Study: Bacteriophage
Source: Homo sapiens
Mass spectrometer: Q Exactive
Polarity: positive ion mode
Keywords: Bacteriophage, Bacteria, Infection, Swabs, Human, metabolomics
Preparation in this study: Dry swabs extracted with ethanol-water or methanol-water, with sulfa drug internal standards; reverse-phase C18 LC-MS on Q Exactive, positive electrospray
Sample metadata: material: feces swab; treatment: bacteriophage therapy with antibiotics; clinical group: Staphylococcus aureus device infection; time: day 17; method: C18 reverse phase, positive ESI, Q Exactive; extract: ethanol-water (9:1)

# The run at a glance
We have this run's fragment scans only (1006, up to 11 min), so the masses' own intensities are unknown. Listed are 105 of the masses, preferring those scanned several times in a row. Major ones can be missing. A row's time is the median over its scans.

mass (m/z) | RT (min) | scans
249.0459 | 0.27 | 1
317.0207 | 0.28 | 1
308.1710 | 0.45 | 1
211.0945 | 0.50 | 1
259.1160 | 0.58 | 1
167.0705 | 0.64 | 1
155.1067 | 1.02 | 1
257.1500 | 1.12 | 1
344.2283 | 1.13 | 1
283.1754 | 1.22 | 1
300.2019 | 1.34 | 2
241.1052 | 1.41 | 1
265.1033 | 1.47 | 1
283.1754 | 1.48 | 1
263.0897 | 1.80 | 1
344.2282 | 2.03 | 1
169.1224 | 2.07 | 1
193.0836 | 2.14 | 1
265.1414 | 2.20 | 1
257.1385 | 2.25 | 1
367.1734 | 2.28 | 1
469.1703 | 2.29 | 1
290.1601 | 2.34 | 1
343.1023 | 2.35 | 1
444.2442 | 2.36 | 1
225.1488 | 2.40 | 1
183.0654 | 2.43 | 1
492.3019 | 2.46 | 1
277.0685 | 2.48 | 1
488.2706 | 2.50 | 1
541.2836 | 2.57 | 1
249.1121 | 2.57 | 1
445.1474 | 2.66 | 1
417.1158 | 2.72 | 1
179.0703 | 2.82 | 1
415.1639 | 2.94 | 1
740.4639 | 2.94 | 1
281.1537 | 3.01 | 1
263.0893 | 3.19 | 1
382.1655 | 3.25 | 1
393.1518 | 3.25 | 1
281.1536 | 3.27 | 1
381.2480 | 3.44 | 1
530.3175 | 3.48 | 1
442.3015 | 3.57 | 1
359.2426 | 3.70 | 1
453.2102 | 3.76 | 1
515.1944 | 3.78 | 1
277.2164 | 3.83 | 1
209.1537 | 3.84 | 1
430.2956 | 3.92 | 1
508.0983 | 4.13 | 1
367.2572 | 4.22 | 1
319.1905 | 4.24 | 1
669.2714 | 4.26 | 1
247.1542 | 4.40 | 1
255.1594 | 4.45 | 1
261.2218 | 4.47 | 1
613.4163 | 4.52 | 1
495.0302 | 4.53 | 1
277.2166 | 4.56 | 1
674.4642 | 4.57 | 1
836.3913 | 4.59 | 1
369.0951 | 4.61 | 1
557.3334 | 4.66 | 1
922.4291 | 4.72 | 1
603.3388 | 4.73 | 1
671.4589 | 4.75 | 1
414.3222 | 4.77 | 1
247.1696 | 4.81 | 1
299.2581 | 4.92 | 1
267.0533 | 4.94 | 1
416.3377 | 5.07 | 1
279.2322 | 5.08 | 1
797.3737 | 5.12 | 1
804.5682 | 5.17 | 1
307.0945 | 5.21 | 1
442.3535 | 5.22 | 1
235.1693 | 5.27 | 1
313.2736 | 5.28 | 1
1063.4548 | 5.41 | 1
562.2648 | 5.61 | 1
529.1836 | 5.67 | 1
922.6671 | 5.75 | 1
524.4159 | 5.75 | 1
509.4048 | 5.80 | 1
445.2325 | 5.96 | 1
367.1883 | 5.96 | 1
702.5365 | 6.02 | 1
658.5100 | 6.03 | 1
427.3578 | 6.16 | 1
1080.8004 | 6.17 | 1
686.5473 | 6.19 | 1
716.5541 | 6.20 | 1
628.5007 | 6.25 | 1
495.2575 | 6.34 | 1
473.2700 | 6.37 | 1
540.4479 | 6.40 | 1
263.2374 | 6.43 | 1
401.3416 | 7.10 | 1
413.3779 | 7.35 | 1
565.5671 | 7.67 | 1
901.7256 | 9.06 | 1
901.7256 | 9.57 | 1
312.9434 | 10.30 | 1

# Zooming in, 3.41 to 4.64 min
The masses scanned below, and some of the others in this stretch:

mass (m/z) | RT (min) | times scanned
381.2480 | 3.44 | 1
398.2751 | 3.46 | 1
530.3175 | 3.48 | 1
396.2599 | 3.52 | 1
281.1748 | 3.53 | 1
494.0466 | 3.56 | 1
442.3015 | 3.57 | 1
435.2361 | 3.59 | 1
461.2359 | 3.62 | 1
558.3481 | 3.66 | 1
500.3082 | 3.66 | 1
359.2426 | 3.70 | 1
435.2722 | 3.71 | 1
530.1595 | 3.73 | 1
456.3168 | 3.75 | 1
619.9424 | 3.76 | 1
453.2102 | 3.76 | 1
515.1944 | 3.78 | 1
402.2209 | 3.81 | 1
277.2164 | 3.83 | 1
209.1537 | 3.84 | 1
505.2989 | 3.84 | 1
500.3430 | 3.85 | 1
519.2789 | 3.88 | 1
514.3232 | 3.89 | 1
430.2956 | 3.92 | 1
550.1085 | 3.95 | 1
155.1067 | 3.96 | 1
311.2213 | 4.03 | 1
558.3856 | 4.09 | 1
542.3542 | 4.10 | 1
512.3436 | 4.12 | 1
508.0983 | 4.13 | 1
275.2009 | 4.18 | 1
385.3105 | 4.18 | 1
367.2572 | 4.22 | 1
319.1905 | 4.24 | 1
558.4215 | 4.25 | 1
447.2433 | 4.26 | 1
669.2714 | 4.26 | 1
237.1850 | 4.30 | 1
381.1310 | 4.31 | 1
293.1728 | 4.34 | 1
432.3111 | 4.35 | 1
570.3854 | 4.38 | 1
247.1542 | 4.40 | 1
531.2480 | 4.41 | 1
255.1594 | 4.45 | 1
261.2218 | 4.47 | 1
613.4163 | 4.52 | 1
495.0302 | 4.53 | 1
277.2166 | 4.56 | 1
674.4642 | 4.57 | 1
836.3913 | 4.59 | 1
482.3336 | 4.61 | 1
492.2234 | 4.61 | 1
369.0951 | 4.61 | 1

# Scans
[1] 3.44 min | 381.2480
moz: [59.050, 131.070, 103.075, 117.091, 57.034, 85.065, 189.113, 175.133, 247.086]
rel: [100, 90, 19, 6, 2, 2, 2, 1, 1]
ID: C18H37O8+; most likely C18H36O8 as [M+H]+. No structure assigned. Class: Organooxygen compounds.
Peaks: m/z 59.050 C3H7O+; m/z 103.075 C5H11O2+; m/z 117.091 C6H13O2+; m/z 131.070 C6H11O3+
Ranked candidates for C18H36O8 [M+H]+: CC(O)COC(C)COC(C)COC(C)COC(C)COC(C)C(=O)O (in silico) 0.18; CC(O)COC(C)COC(C)COC(C)C(=O)OC(C)COC(C)CO 0.05; CC(O)COC(C)COC(C)COC(C)COC(C)COCCC(=O)O 0.03; other 0.74

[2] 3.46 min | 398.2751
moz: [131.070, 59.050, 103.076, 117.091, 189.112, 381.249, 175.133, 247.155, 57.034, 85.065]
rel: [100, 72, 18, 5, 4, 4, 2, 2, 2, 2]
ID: Appears at about the same time as scan 1, and together they fit one molecule, C18H36O8, as [M+H]+ there and [M+NH4]+ here. So this ion is probably C18H40NO8+.
Peaks: m/z 59.050 C3H7O+; m/z 103.076 C5H11O2+; m/z 117.091 C6H13O2+; m/z 131.070 C6H11O3+; m/z 189.112 C9H17O4+
Ranked candidates for C18H36O8 [M+NH4]+: CC(O)COC(C)COC(C)COC(C)COC(C)COC(C)C(=O)O (in silico) 0.20; CC(O)COC(C)COC(C)COC(C)C(=O)OC(C)COC(C)CO 0.03; other 0.77

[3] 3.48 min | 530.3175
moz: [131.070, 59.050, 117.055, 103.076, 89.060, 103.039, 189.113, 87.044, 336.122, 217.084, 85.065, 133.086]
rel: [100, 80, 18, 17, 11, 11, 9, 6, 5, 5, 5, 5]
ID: C23H48NO12+; most likely C23H44O12 as [M+NH4]+. No structure assigned. Class: Carboxylic acids and derivatives.
Peaks: m/z 59.050 C3H7O+; m/z 85.065 C5H9O+; m/z 87.044 C4H7O2+; m/z 89.060 C4H9O2+; m/z 103.039 C4H7O3+; m/z 103.076 C5H11O2+; m/z 117.055 C5H9O3+; m/z 131.070 C6H11O3+; m/z 133.086 C6H13O3+; m/z 189.113 C9H17O4+

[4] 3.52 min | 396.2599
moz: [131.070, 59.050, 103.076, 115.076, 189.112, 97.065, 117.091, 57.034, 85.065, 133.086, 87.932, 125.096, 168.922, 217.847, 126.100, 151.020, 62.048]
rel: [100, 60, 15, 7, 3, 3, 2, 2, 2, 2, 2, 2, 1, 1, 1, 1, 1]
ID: C18H38NO8+; most likely C18H34O8 as [M+NH4]+. No structure assigned.
Peaks: m/z 59.050 C3H7O+; m/z 103.076 C5H11O2+; m/z 115.076 C6H11O2+; m/z 131.070 C6H11O3+

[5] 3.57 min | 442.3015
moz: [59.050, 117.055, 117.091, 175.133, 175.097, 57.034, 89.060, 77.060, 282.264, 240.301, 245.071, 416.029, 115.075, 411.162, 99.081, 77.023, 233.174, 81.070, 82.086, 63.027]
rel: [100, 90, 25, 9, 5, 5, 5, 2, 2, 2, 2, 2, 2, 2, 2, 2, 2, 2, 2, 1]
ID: C20H44NO9+; most likely C20H40O9 as [M+NH4]+. No structure assigned.
Peaks: m/z 57.034 C3H5O+; m/z 59.050 C3H7O+; m/z 89.060 C4H9O2+; m/z 117.055 C5H9O3+; m/z 117.091 C6H13O2+; m/z 175.097 C8H15O4+; m/z 175.133 C9H19O3+

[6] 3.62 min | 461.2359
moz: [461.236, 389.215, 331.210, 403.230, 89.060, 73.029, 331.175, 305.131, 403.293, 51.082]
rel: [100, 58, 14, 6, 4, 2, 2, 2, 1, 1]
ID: C20H38NaO10+; most likely C20H38O10 as [M+Na]+. No structure assigned. Class: Carboxylic acids and derivatives.
Peaks: m/z 89.060 C4H9O2+; m/z 331.210 C15H32NaO6+; m/z 389.215 C17H34NaO8+; m/z 403.230 C18H36NaO8+; m/z 461.236 precursor
Ranked candidates for C20H38O10 [M+Na]+: CC(COC(C)COC(C)COC(C)COC(C)COC(C)C(=O)O)OCC(=O)O (in silico) 0.12; C=CCOCCOCCOCCOCCOCCOCCOCCOCCC(=O)O 0.07; other 0.81

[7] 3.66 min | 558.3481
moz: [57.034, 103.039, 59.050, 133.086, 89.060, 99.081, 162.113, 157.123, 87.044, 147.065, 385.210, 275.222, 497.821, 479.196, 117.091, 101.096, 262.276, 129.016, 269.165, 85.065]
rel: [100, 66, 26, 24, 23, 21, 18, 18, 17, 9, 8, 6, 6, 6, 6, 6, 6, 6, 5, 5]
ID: Tentative composition C25H52NO12+.
Peaks: m/z 57.034 C3H5O+; m/z 59.050 C3H7O+; m/z 85.065 C5H9O+; m/z 87.044 C4H7O2+; m/z 89.060 C4H9O2+; m/z 99.081 C6H11O+; m/z 101.096 C6H13O+; m/z 103.039 C4H7O3+; m/z 117.091 C6H13O2+; m/z 133.086 C6H13O3+; m/z 147.065 C6H11O4+; m/z 157.123 C9H17O2+; m/z 162.113 C7H16NO3+; m/z 275.222 C15H31O4+

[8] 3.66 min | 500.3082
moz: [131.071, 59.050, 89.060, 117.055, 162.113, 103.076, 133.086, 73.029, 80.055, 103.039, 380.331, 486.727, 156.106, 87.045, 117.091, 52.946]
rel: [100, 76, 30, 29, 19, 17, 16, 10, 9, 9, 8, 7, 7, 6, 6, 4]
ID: C22H46NO11+; most likely C22H42O11 as [M+NH4]+. No structure assigned. Class: Carboxylic acids and derivatives.
Peaks: m/z 59.050 C3H7O+; m/z 73.029 C3H5O2+; m/z 87.045 C4H7O2+; m/z 89.060 C4H9O2+; m/z 103.039 C4H7O3+; m/z 103.076 C5H11O2+; m/z 117.055 C5H9O3+; m/z 117.091 C6H13O2+; m/z 131.071 C6H11O3+; m/z 133.086 C6H13O3+; m/z 162.113 C7H16NO3+

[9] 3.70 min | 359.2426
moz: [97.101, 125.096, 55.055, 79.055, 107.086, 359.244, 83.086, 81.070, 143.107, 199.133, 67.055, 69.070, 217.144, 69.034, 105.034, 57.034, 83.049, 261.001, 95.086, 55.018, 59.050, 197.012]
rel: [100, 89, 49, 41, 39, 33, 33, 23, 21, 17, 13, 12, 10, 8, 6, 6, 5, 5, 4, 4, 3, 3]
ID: Best formula C19H34O6 as [M+H]+; not identified further.
Peaks: m/z 55.018 C3H3O+; m/z 55.055 C4H7+; m/z 57.034 C3H5O+; m/z 67.055 C5H7+; m/z 69.034 C4H5O+; m/z 69.070 C5H9+; m/z 79.055 C6H7+; m/z 81.070 C6H9+; m/z 83.049 C5H7O+; m/z 83.086 C6H11+; m/z 95.086 C7H11+; m/z 97.101 C7H13+; m/z 105.034 C7H5O+; m/z 107.086 C8H11+; m/z 125.096 C8H13O+; m/z 143.107 C8H15O2+; m/z 199.133 C11H19O3+; m/z 217.144 C11H21O4+; m/z 359.244 precursor

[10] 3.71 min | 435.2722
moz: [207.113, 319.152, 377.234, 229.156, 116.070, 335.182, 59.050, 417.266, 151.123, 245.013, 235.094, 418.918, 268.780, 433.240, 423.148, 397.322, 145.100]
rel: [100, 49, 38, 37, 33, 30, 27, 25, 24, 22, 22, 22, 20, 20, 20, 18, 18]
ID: Tentative composition C23H40NaO6+. Another ion of the same compound would help confirm this.

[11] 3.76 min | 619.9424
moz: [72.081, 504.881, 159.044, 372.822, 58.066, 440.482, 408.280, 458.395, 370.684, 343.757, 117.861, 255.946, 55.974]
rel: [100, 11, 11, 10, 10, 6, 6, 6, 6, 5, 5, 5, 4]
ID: By mass alone: 72.081 C4H10N+, 58.066 C3H8N+. No confident formula. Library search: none.

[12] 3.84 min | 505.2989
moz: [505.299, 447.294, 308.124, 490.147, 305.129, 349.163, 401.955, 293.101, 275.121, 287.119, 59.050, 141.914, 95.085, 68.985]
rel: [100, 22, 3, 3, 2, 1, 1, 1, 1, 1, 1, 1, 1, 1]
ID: C23H46NaO10+; most likely C23H46O10 as [M+Na]+. No structure assigned. Another ion of the same compound would help confirm this.
Peaks: m/z 59.050 C3H7O+; m/z 95.085 C7H11+; m/z 447.294 C21H44NaO8+; m/z 505.299 precursor

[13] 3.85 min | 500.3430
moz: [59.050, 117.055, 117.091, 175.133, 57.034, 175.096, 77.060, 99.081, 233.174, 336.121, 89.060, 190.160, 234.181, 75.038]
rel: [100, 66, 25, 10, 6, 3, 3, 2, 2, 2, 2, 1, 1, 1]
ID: Comes out with scan 12, and together they fit one molecule, C23H46O10, as [M+Na]+ there and [M+NH4]+ here. That would make the ion C23H50NO10+.
Peaks: m/z 57.034 C3H5O+; m/z 59.050 C3H7O+; m/z 117.055 C5H9O3+; m/z 117.091 C6H13O2+; m/z 175.133 C9H19O3+
Ranked candidates for C23H46O10 [M+NH4]+: CC(O)COC(C)COC(C)COC(C)COC(C)COC(C)COC(C)COCC(=O)O (in silico) 0.14; CC(CO)OCC(C)OCC(C)OCC(C)OCC(C)OCC(C)OCC(C)OCC(=O)O (in silico) 0.04; other 0.82

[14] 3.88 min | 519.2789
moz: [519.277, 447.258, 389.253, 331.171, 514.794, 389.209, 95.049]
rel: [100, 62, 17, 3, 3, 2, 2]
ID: Tentative composition C23H44NaO11+.
Peaks: m/z 389.253 C20H37O7+; m/z 447.258 C20H40NaO9+; m/z 519.277 precursor

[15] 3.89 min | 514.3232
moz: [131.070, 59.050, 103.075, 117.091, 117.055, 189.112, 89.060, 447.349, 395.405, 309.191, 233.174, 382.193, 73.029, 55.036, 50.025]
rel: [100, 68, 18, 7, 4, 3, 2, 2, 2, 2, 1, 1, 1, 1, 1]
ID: C23H48NO11+; most likely C23H44O11 as [M+NH4]+. No structure assigned.
Peaks: m/z 59.050 C3H7O+; m/z 103.075 C5H11O2+; m/z 117.055 C5H9O3+; m/z 117.091 C6H13O2+; m/z 131.070 C6H11O3+

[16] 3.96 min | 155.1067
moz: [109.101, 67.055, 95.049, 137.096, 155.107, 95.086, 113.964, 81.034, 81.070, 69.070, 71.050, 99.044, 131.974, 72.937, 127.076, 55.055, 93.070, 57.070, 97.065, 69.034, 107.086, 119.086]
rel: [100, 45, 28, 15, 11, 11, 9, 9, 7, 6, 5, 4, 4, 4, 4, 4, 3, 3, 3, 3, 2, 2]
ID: C9H15O2+; most likely C9H14O2 as [M+H]+. No structure assigned. This scan alone may not settle the call.
Peaks: m/z 67.055 C5H7+; m/z 69.070 C5H9+; m/z 71.050 C4H7O+; m/z 81.034 C5H5O+; m/z 81.070 C6H9+; m/z 95.049 C6H7O+; m/z 95.086 C7H11+; m/z 99.044 C5H7O2+; m/z 109.101 C8H13+; m/z 137.096 C9H13O+; m/z 155.107 precursor
Ranked candidates for C9H14O2 [M+H]+: 5-pent-1-enyloxolan-2-one, CCCC=CC1CCC(=O)O1 0.19; other 0.81

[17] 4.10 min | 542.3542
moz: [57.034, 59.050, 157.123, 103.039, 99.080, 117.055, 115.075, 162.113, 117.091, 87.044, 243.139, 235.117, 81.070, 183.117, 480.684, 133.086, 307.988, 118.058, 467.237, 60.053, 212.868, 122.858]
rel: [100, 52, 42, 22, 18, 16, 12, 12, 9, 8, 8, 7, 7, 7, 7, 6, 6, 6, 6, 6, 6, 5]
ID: C25H52NO11+; most likely C25H48O11 as [M+NH4]+. No structure assigned. This scan alone may not settle the call.
Peaks: m/z 57.034 C3H5O+; m/z 59.050 C3H7O+; m/z 81.070 C6H9+; m/z 87.044 C4H7O2+; m/z 99.080 C6H11O+; m/z 103.039 C4H7O3+; m/z 115.075 C6H11O2+; m/z 117.055 C5H9O3+; m/z 117.091 C6H13O2+; m/z 133.086 C6H13O3+; m/z 157.123 C9H17O2+; m/z 162.113 C7H16NO3+; m/z 183.117 C14H15+; m/z 235.117 C10H19O6+; m/z 243.139 C16H19O2+
Ranked candidates for C25H48O11 [M+NH4]+: O=C(O)CCCCCCCCCC(=O)OCCOCCOCCOCCOCCOCCOCCO (in silico) 0.12; other 0.88

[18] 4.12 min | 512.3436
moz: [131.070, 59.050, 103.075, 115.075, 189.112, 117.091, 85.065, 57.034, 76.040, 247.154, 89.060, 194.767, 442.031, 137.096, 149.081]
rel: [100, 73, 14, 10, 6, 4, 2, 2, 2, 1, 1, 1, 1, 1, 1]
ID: Tentative composition C24H50NO10+.
Peaks: m/z 59.050 C3H7O+; m/z 103.075 C5H11O2+; m/z 115.075 C6H11O2+; m/z 117.091 C6H13O2+; m/z 131.070 C6H11O3+; m/z 189.112 C9H17O4+

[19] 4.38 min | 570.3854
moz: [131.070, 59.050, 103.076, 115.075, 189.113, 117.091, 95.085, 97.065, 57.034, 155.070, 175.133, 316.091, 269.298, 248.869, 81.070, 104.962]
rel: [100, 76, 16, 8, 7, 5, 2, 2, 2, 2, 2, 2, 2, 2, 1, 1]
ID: Tentative composition C27H56NO11+.
Peaks: m/z 59.050 C3H7O+; m/z 103.076 C5H11O2+; m/z 115.075 C6H11O2+; m/z 117.091 C6H13O2+; m/z 131.070 C6H11O3+; m/z 189.113 C9H17O4+

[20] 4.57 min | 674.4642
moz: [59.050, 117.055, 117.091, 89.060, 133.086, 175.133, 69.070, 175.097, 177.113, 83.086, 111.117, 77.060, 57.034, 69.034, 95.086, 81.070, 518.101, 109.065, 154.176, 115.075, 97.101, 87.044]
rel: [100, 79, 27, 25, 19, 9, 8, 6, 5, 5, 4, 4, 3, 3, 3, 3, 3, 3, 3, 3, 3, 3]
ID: [M+NH4]+ of C39H60O8; best candidate, uncertain: CC(C)(C)c1cc(CCC(=O)OCC(CO)(CO)COC(=O)CCc2cc(C(C)(C)C)c(O)c(C(C)(C)C)c2)cc(C(C)(C)C)c1O. This spectrum alone may not be enough to confirm it.
Peaks: m/z 59.050 C3H7O+; m/z 69.070 C5H9+; m/z 77.060 C3H9O2+; m/z 83.086 C6H11+; m/z 111.117 C8H15+; m/z 117.055 C5H9O3+; m/z 117.091 C6H13O2+; m/z 175.097 C8H15O4+; m/z 175.133 C9H19O3+
Ranked candidates for C39H60O8 [M+NH4]+: CC(C)(C)c1cc(CCC(=O)OCC(CO)(CO)COC(=O)CCc2cc(C(C)(C)C)c(O)c(C(C)(C)C)c2)cc(C(C)(C)C)c1O 0.50; other 0.50

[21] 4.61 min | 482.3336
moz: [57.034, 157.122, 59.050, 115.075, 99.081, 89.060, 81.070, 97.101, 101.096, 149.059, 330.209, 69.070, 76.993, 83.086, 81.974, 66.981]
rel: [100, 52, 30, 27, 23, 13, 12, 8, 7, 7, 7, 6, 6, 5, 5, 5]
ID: By mass alone: 157.122 C9H17O2+, 115.075 C6H11O2+, 101.096 C6H13O+, 99.081 C6H11O+, 97.101 C7H13+, 89.060 C4H9O2+, 83.086 C6H11+, 81.070 C6H9+, 69.070 C5H9+, 57.034 C3H5O+. Formula candidates: C23H48NO9+, score 0.39. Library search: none.

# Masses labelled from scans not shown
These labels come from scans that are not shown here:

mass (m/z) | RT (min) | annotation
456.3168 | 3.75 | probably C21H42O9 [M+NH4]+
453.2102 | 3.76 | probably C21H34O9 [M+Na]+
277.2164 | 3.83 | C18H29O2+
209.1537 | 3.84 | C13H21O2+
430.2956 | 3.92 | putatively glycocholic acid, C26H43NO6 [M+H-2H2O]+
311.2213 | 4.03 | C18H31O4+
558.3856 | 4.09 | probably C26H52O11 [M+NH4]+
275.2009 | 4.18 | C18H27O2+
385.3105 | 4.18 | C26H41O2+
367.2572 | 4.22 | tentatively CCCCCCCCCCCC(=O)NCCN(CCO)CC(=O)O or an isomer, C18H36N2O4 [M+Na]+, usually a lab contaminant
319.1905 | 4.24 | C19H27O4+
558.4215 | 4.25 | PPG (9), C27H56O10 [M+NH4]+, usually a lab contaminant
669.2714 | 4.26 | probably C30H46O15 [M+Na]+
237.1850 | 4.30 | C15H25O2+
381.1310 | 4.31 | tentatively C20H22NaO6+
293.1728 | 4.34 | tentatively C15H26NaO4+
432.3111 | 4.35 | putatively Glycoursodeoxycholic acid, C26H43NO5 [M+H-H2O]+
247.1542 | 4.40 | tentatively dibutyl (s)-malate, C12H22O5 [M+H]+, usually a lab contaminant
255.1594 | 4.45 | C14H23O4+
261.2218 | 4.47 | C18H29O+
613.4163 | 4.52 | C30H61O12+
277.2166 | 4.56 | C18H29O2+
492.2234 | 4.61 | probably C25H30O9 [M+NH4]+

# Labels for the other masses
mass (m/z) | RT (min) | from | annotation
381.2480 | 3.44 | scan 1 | probably C18H36O8 [M+H]+
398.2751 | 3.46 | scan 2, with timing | probably [M+NH4]+ of the molecule that gives 381.2480 (C18H36O8)
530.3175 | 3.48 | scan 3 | probably C23H44O12 [M+NH4]+
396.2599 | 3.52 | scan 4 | probably C18H34O8 [M+NH4]+
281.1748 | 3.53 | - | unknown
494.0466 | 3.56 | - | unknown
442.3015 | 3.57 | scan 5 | probably C20H40O9 [M+NH4]+
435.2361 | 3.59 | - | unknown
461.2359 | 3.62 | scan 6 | probably C20H38O10 [M+Na]+
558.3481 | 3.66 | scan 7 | tentatively C25H52NO12+
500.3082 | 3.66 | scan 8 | probably C22H42O11 [M+NH4]+
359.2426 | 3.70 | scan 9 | probably C19H34O6 [M+H]+
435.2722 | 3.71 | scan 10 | tentatively C23H40NaO6+
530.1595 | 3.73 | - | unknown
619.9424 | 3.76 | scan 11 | unknown
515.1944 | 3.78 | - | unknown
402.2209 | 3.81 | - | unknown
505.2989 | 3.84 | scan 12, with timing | probably [M+Na]+ of the molecule that gives 500.3430 (C23H46O10)
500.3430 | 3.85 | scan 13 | probably C23H46O10 [M+NH4]+
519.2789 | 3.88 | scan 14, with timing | probably [M+Na]+ of the molecule that gives 514.3232 (C23H44O11)
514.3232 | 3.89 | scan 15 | probably C23H44O11 [M+NH4]+
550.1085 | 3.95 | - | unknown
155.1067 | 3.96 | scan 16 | probably C9H14O2 [M+H]+
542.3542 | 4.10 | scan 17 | probably C25H48O11 [M+NH4]+
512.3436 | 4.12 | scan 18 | tentatively C24H50NO10+
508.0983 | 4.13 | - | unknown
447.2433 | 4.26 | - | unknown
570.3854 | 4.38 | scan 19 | tentatively C27H56NO11+
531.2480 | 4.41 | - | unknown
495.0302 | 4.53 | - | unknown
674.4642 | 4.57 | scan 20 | tentatively CC(C)(C)c1cc(CCC(=O)OCC(CO)(CO)COC(=O)CCc2cc(C(C)(C)C)c(O)c(C(C)(C)C)c2)cc(C(C)(C)C)c1O, C39H60O8 [M+NH4]+, usually a lab contaminant
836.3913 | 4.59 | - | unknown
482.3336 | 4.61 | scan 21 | unknown
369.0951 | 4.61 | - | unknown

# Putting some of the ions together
- At 3.44 min, 2 masses probably come from one molecule, C18H36O8: 381.2480 [M+H]+ and 398.2751 [M+NH4]+.
- At 3.85 min, 2 masses probably come from one molecule, C23H46O10: 500.3430 [M+NH4]+ and 505.2989 [M+Na]+.
- At 3.89 min, 2 masses probably come from one molecule, C23H44O11: 514.3232 [M+NH4]+ and 519.2789 [M+Na]+.